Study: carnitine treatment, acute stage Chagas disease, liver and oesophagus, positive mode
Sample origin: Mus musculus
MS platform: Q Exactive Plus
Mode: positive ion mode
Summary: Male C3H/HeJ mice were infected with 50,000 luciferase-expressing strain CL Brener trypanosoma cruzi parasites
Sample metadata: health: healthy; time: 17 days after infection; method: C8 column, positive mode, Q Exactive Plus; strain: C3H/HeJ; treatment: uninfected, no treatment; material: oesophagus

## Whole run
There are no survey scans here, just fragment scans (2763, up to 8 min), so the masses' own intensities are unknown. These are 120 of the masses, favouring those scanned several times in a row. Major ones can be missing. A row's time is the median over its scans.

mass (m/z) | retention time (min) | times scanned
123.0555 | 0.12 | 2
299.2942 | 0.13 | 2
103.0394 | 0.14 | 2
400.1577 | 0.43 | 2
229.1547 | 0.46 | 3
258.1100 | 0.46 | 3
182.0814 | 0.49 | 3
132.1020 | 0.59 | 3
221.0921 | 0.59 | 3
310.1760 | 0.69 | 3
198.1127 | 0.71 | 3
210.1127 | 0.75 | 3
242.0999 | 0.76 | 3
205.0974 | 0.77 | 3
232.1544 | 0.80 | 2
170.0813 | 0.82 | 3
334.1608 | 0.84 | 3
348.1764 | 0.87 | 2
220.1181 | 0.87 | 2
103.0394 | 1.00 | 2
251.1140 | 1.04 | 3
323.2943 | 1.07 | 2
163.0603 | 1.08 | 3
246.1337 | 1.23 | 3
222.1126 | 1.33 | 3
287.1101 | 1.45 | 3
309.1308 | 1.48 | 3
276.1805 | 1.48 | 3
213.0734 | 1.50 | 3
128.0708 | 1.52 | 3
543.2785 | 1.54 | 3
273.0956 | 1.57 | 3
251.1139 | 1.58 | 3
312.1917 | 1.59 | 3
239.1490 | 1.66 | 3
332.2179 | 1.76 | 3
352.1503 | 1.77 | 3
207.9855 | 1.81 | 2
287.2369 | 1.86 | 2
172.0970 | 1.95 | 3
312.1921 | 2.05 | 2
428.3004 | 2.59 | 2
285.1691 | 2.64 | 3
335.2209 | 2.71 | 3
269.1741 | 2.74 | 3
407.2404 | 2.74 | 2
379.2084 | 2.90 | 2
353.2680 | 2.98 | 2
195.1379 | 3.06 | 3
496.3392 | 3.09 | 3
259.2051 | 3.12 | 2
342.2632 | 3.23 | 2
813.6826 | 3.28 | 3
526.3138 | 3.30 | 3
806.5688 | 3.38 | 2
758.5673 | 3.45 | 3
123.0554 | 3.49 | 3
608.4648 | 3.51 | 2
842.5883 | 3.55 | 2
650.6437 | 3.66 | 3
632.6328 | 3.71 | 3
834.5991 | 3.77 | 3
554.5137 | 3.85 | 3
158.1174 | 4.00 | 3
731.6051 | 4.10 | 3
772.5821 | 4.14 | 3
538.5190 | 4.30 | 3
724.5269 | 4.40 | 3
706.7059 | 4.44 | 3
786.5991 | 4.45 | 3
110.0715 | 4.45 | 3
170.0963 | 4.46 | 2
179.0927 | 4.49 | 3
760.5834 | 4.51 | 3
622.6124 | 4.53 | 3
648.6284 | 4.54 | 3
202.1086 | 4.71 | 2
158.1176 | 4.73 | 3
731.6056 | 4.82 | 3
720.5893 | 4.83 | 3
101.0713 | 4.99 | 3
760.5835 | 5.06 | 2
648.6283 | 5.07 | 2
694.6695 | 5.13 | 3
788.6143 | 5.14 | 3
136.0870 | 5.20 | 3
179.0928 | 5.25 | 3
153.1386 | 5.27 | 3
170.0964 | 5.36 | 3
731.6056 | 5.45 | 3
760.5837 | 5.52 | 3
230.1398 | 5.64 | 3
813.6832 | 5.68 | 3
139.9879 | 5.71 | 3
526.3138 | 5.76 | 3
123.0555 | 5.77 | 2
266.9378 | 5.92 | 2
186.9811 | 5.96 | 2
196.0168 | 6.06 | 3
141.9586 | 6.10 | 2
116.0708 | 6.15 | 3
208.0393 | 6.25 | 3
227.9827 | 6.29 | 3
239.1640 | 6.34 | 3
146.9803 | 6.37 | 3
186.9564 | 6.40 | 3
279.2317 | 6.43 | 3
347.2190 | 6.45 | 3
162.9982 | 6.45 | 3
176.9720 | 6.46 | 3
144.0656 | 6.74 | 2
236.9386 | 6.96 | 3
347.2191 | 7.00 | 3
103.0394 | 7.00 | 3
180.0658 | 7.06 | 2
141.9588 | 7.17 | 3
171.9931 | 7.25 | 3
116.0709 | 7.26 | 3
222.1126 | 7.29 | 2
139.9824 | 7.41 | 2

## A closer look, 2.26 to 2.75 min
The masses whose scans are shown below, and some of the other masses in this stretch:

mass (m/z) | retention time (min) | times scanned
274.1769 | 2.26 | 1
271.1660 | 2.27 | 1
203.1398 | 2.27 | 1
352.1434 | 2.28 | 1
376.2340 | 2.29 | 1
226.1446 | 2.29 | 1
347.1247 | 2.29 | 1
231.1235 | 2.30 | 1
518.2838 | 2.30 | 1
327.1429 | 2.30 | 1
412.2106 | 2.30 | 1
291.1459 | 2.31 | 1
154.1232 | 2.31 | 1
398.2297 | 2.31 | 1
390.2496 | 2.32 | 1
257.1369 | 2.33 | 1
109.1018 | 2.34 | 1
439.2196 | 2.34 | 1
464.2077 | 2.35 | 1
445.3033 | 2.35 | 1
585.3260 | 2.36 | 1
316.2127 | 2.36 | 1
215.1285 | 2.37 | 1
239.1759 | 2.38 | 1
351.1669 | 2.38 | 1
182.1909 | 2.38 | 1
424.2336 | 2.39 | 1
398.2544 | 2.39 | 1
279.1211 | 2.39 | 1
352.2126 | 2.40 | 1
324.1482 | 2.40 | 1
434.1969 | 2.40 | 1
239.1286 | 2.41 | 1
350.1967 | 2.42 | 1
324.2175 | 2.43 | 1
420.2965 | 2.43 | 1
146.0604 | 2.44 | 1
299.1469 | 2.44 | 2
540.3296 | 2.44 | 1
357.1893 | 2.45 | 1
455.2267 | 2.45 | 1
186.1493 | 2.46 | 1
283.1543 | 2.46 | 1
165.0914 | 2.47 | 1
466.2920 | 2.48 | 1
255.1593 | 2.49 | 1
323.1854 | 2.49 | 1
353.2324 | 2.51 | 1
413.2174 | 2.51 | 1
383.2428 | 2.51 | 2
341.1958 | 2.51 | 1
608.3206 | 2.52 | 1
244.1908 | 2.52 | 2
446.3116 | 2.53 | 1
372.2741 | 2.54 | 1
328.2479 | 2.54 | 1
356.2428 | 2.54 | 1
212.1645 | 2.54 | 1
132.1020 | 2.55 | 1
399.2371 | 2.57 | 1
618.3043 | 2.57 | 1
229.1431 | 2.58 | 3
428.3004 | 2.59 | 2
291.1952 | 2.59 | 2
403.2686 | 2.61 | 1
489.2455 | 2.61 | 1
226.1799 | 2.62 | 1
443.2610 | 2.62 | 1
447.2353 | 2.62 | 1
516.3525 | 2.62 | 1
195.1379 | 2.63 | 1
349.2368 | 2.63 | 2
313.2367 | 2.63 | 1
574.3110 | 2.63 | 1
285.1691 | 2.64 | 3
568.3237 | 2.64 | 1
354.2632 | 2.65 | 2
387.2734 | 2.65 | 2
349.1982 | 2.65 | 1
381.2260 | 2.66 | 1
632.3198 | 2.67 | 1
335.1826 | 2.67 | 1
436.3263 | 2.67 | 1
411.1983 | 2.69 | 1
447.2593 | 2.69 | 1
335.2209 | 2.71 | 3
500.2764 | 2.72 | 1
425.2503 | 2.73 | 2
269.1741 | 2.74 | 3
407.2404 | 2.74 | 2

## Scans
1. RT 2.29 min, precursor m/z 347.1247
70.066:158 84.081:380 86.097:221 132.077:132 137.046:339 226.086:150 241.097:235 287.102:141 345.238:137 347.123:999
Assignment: Fragments with one fitting formula: 86.097 C5H12N+, 84.081 C5H10N+, 70.066 C4H8N+. No confident formula. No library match.

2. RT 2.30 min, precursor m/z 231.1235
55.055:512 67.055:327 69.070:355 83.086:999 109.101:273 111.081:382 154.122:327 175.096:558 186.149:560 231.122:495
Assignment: Precursor loses C6H10O5 to 69.070. Fragments with one fitting formula: 111.081 C7H11O+, 109.101 C8H13+, 83.086 C6H11+, 69.070 C5H9+, 67.055 C5H7+, 55.055 C4H7+. No confident formula. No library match.

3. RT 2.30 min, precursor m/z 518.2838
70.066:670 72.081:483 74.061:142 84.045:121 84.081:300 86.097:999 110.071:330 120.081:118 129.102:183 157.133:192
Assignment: Fragments with one fitting formula: 120.081 C8H10N+, 110.071 C5H8N3+, 86.097 C5H12N+, 84.081 C5H10N+, 84.045 C4H6NO+, 74.061 C3H8NO+, 72.081 C4H10N+, 70.066 C4H8N+. No confident formula. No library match.

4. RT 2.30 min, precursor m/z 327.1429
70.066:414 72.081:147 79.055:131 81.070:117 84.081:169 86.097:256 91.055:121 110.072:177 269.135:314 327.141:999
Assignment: Fragments with one fitting formula: 110.072 C5H8N3+, 91.055 C7H7+, 86.097 C5H12N+, 84.081 C5H10N+, 81.070 C6H9+, 79.055 C6H7+, 72.081 C4H10N+, 70.066 C4H8N+. No confident formula. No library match.

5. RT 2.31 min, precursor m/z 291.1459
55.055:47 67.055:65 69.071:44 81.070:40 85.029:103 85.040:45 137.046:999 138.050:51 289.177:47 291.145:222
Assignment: Fragments with one fitting formula: 85.029 C4H5O2+, 67.055 C5H7+. Tentative formulas, best first: C14H19N4O3+ 0.13. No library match.

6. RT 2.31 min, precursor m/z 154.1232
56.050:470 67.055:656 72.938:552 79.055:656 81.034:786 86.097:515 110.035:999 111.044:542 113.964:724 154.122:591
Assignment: Best ion formula, uncertain: C9H16NO+. The call may need more than this one scan. Confidence 0.55.
Peak formulas, by exact mass: 56.050: C3H6N+ (C6H10O lost); 67.055: C5H7+ (C4H9NO lost); 79.055: C6H7+ (C3H9NO lost); 81.034: C5H5O+ (C4H11N lost); 86.097: C5H12N+ (C4H4O lost); 154.122: precursor
Chance of each structure for C9H17NO2 [M+H-H2O]+: gabapentin, NCC1(CC(=O)O)CCCCC1 0.10; other 0.90

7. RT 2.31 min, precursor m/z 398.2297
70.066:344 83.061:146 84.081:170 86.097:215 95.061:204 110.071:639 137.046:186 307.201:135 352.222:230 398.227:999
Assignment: Fragments with one fitting formula: 110.071 C5H8N3+, 95.061 C5H7N2+, 86.097 C5H12N+, 84.081 C5H10N+, 83.061 C4H7N2+, 70.066 C4H8N+. No confident formula. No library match.

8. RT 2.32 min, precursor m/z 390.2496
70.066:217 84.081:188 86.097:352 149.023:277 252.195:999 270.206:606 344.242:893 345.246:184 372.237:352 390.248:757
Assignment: Tentative formulas, best first: C19H36NO7+ 0.78. Top candidate: [M+H]+ of C19H35NO7. Assuming C19H36NO7+: peaks explained: 372.237 C19H34NO6+, 344.242 C18H34NO5+, 270.206 C15H28NO3+, 252.195 C15H26NO2+, 149.023 C8H5O3+, 86.097 C5H12N+, 84.081 C5H10N+, 70.066 C4H8N+. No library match.

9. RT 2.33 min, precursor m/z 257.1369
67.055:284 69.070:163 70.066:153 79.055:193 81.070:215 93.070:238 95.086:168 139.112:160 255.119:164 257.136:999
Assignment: Fragments with one fitting formula: 95.086 C7H11+, 93.070 C7H9+, 81.070 C6H9+, 79.055 C6H7+, 70.066 C4H8N+, 69.070 C5H9+, 67.055 C5H7+. No confident formula. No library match.

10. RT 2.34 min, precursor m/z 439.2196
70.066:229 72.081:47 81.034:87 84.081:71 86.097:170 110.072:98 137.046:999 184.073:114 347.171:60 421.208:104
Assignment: Fragments with one fitting formula: 110.072 C5H8N3+, 86.097 C5H12N+, 84.081 C5H10N+, 81.034 C5H5O+, 70.066 C4H8N+. No confident formula. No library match.

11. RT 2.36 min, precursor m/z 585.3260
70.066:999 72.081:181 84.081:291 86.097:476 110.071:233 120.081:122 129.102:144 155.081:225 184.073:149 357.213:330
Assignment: Likely formula C26H44N6O9 ([M+H]+, ion C26H45N6O9+). Confidence 0.86. Likely class: Polypeptides.
Peak formulas, by exact mass: 70.066: C4H8N+; 72.081: C4H10N+; 84.081: C5H10N+; 86.097: C5H12N+; 110.071: C5H8N3+; 120.081: C8H10N+; 129.102: C6H13N2O+; 155.081: C7H11N2O2+

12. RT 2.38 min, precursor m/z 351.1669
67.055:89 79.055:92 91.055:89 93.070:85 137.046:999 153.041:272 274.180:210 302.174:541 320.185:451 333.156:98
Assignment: Fragments with one fitting formula: 93.070 C7H9+, 91.055 C7H7+, 79.055 C6H7+, 67.055 C5H7+. No confident formula. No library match.

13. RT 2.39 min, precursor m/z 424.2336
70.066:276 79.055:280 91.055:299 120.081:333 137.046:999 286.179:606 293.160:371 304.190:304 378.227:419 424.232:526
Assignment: Best ion formula, uncertain: C22H34NO7+. The call may need more than this one scan. Confidence 0.55.
Peak formulas, by exact mass: 70.066: C4H8N+; 79.055: C6H7+; 91.055: C7H7+; 120.081: C8H10N+; 137.046: C4H9O5+; 293.160: C13H25O7+; 378.227: C21H32NO5+ (CH2O2 lost); 424.232: precursor

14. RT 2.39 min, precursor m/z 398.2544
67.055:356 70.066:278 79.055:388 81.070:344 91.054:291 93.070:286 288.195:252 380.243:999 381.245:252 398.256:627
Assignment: Best ion formula, uncertain: C21H36NO6+. Confidence 0.75.
Peak formulas, by exact mass: 67.055: C5H7+; 70.066: C4H8N+; 79.055: C6H7+; 81.070: C6H9+; 91.054: C7H7+; 93.070: C7H9+; 380.243: C21H34NO5+ (H2O lost); 398.256: precursor

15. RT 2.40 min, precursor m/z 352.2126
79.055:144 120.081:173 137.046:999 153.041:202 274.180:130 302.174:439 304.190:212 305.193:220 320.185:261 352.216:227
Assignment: Fragments with one fitting formula: 120.081 C8H10N+, 79.055 C6H7+. No confident formula. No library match.

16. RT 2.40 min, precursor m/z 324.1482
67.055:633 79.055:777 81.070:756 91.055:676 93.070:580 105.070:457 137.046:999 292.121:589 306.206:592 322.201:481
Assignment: Best ion formula, uncertain: C22H18N3+. A better scan would help confirm this.

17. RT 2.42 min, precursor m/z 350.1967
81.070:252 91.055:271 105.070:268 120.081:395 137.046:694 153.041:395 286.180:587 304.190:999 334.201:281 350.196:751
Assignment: Fragments with one fitting formula: 120.081 C8H10N+, 105.070 C8H9+, 91.055 C7H7+, 81.070 C6H9+. No confident formula. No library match.

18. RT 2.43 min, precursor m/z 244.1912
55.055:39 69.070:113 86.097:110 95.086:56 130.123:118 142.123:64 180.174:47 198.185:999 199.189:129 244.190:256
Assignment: Level 3: related to the [M+H]+ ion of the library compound, CCC=CCCCNC(C(=O)O)C(C)C, with +CH2O (+30.0106 Da). Formula C13H25NO3, [M+H]+. The formula is firmer than the structure.
Peak formulas, by exact mass: 55.055: C4H7+; 69.070: C5H9+; 86.097: C5H12N+; 95.086: C7H11+; 198.185: C12H24NO+ (CH2O2 lost); 244.190: precursor

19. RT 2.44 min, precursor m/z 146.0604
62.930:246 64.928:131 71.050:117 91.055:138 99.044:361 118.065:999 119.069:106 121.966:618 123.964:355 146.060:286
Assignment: Ion formula C9H8NO+; adduct and structure open. Some main peaks are unassigned, so the spectrum may be mixed.

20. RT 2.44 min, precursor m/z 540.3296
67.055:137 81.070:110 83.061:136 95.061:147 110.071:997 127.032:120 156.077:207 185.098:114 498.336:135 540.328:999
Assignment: Fragments with one fitting formula: 156.077 C6H10N3O2+, 110.071 C5H8N3+, 95.061 C5H7N2+, 83.061 C4H7N2+, 81.070 C6H9+, 67.055 C5H7+. No confident formula. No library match.

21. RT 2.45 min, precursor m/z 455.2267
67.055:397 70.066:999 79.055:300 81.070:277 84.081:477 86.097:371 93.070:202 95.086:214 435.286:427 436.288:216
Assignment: Fragments with one fitting formula: 95.086 C7H11+, 93.070 C7H9+, 86.097 C5H12N+, 84.081 C5H10N+, 81.070 C6H9+, 79.055 C6H7+, 70.066 C4H8N+, 67.055 C5H7+. No confident formula. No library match.

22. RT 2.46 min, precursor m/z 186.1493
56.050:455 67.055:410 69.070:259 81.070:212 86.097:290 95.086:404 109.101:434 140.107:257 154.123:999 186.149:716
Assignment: Best ion formula, uncertain: C10H20NO2+. Confidence 0.83.
Peak formulas, by exact mass: 56.050: C3H6N+; 67.055: C5H7+; 69.070: C5H9+; 81.070: C6H9+; 86.097: C5H12N+; 95.086: C7H11+ (C3H9NO2 lost); 109.101: C8H13+ (C2H7NO2 lost); 140.107: C8H14NO+ (C2H6O lost); 154.123: C9H16NO+ (CH4O lost); 186.149: precursor

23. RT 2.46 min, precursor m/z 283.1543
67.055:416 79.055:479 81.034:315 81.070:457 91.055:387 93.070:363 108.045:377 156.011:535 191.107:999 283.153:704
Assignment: Fragments with one fitting formula: 108.045 C6H6NO+, 93.070 C7H9+, 91.055 C7H7+, 81.070 C6H9+, 81.034 C5H5O+, 79.055 C6H7+, 67.055 C5H7+. No confident formula. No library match.

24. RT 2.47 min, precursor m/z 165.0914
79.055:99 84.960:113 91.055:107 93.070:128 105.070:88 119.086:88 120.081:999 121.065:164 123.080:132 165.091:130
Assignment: Precursor loses C2H2O to 123.080. Fragments with one fitting formula: 121.065 C8H9O+, 120.081 C8H10N+, 119.086 C9H11+, 105.070 C8H9+, 93.070 C7H9+, 91.055 C7H7+, 79.055 C6H7+. No confident formula. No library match.

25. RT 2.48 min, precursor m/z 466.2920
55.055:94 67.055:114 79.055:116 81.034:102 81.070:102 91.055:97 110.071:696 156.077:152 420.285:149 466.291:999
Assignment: Best ion formula, uncertain: C24H40N3O6+. Confidence 0.64.
Peak formulas, by exact mass: 55.055: C4H7+; 67.055: C5H7+; 79.055: C6H7+; 81.034: C5H5O+; 81.070: C6H9+; 91.055: C7H7+; 110.071: C5H8N3+; 156.077: C6H10N3O2+; 420.285: C23H38N3O4+ (CH2O2 lost); 466.291: precursor

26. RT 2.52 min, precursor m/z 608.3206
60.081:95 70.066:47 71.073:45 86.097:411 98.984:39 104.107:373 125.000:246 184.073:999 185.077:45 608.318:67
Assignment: Fragments with one fitting formula: 104.107 C5H14NO+, 86.097 C5H12N+, 60.081 C3H10N+. No confident formula. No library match.

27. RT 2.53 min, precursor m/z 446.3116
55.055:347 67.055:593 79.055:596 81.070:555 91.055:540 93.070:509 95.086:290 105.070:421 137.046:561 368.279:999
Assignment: Tentative formulas, best first: C23H44NO7+ 0.52. Assuming C23H44NO7+: peaks explained: 368.279 C21H38NO4+, 137.046 C4H9O5+, 105.070 C8H9+, 95.086 C7H11+, 93.070 C7H9+, 91.055 C7H7+, 81.070 C6H9+, 79.055 C6H7+, 67.055 C5H7+, 55.055 C4H7+. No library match.

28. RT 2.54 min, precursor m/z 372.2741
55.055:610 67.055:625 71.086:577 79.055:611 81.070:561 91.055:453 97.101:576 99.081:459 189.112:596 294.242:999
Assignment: Likely formula C20H34O5 ([M+NH4]+, ion C20H38NO5+). Confidence 0.76.
Peak formulas, by exact mass: 55.055: C4H7+; 67.055: C5H7+; 71.086: C5H11+; 79.055: C6H7+; 81.070: C6H9+; 91.055: C7H7+; 97.101: C7H13+; 99.081: C6H11O+; 189.112: C9H17O4+

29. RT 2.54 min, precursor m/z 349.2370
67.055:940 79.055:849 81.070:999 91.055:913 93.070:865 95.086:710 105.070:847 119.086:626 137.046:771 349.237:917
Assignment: Ion formula C21H33O4+; adduct and structure open. Confidence 1.00.
Peak formulas, by exact mass: 67.055: C5H7+; 79.055: C6H7+; 81.070: C6H9+; 91.055: C7H7+; 93.070: C7H9+; 95.086: C7H11+; 105.070: C8H9+; 119.086: C9H11+; 349.237: precursor
Chance of each structure for C21H34O5 [M+H-H2O]+: CCC=CCC1C(=O)C=CC1CCCCCCCC(=O)OCC(O)CO 0.38; other 0.62

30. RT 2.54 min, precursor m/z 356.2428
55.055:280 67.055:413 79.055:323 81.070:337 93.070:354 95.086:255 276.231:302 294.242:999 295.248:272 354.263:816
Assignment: Ion formula C19H34NO5+; adduct and structure open. Confidence 0.95.
Peak formulas, by exact mass: 55.055: C4H7+; 67.055: C5H7+; 79.055: C6H7+; 81.070: C6H9+; 93.070: C7H9+; 95.086: C7H11+

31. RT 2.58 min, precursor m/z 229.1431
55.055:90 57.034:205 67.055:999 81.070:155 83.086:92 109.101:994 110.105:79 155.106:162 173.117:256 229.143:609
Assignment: Likely formula C12H20O4 ([M+H]+, ion C12H21O4+). Confidence 0.96.
Peak formulas, by exact mass: 55.055: C4H7+; 57.034: C3H5O+; 67.055: C5H7+; 81.070: C6H9+; 83.086: C6H11+; 109.101: C8H13+; 155.106: C9H15O2+ (C3H6O2 lost); 173.117: C9H17O3+ (C3H4O lost); 229.143: precursor

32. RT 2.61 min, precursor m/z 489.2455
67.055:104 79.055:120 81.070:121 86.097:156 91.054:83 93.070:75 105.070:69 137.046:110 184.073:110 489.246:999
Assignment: Fragments with one fitting formula: 105.070 C8H9+, 93.070 C7H9+, 91.054 C7H7+, 86.097 C5H12N+, 81.070 C6H9+, 79.055 C6H7+, 67.055 C5H7+. No confident formula. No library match.

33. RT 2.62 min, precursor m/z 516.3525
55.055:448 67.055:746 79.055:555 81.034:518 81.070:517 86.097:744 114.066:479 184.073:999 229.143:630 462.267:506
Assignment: Fragments with one fitting formula: 114.066 C4H8N3O+, 86.097 C5H12N+, 81.070 C6H9+, 81.034 C5H5O+, 79.055 C6H7+, 67.055 C5H7+, 55.055 C4H7+. No confident formula. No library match.

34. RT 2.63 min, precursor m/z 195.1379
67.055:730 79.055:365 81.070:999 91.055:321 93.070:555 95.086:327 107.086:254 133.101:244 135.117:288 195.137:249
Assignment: Ion formula C12H19O2+; adduct and structure open. Confidence 1.00.
Peak formulas, by exact mass: 67.055: C5H7+; 79.055: C6H7+; 81.070: C6H9+; 91.055: C7H7+; 93.070: C7H9+; 95.086: C7H11+; 107.086: C8H11+ (C4H8O2 lost); 133.101: C10H13+ (C2H6O2 lost); 135.117: C10H15+ (C2H4O2 lost); 195.137: precursor

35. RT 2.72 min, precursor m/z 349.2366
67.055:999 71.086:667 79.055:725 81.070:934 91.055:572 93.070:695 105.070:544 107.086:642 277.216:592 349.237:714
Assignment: Best ion formula, uncertain: C19H34NaO4+. Confidence 0.54.
Peak formulas, by exact mass: 67.055: C5H7+; 71.086: C5H11+; 79.055: C6H7+; 81.070: C6H9+; 91.055: C7H7+; 93.070: C7H9+; 105.070: C8H9+; 107.086: C8H11+; 349.237: precursor

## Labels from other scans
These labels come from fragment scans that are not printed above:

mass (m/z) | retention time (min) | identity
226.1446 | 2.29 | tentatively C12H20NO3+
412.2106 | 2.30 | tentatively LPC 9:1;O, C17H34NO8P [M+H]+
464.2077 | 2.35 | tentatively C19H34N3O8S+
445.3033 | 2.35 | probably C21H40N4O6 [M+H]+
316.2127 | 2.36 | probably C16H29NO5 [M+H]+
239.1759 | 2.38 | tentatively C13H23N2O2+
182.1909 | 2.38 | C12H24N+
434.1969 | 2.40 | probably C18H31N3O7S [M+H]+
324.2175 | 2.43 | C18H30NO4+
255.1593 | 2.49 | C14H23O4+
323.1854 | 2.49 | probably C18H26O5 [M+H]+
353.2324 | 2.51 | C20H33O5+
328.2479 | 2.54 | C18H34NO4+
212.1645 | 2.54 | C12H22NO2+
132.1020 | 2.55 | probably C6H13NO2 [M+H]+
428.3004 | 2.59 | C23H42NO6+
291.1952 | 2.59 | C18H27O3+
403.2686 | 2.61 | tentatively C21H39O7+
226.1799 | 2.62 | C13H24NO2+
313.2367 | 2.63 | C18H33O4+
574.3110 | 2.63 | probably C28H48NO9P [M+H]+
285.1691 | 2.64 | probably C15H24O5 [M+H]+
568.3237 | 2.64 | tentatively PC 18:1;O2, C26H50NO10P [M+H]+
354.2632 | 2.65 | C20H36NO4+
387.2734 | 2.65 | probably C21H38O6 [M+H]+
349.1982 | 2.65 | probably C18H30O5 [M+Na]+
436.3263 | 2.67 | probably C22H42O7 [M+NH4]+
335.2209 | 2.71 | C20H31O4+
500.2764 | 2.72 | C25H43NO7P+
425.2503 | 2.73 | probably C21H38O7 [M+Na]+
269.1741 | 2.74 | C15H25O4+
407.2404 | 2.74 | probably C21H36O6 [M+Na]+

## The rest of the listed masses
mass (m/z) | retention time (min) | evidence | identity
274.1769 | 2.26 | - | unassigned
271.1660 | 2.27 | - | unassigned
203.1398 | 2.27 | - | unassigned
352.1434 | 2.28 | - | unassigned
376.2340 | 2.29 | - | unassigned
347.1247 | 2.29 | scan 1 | unassigned
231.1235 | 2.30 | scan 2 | unassigned
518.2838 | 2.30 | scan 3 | unassigned
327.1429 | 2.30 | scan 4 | unassigned
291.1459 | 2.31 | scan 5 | unassigned
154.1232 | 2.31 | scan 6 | tentatively C9H16NO+
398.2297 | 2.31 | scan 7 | unassigned
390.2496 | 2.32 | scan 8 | unassigned
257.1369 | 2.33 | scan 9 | unassigned
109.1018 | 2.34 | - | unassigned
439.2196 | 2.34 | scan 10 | unassigned
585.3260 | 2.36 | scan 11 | probably C26H44N6O9 [M+H]+
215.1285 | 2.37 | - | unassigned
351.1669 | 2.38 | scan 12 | unassigned
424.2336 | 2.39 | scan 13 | tentatively C22H34NO7+
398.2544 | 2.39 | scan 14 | tentatively C21H36NO6+
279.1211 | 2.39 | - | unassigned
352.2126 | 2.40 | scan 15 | unassigned
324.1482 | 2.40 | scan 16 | tentatively C22H18N3+
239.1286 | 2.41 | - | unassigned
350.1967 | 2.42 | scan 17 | unassigned
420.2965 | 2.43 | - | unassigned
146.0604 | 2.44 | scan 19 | probably C9H8NO+ (the spectrum may be mixed)
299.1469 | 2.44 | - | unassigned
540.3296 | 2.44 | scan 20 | unassigned
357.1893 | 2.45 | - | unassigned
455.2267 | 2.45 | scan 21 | unassigned
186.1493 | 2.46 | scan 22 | tentatively C10H20NO2+
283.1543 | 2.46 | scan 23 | unassigned
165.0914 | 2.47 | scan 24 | unassigned
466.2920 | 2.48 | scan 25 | tentatively C24H40N3O6+
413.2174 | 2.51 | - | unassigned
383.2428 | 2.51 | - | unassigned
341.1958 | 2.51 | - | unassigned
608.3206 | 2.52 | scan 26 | unassigned
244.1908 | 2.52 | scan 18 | probably C13H25NO3 [M+H]+
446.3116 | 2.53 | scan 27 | unassigned
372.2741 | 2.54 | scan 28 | probably C20H34O5 [M+NH4]+
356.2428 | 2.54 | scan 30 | C19H34NO5+
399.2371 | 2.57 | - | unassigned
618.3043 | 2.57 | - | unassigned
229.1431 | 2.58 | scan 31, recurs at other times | probably C12H20O4 [M+H]+ (perhaps background, or a peak's tail)
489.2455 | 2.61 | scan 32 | unassigned
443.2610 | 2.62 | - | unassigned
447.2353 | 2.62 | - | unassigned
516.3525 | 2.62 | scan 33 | unassigned
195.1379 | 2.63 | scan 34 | C12H19O2+
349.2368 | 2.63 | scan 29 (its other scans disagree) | C21H33O4+
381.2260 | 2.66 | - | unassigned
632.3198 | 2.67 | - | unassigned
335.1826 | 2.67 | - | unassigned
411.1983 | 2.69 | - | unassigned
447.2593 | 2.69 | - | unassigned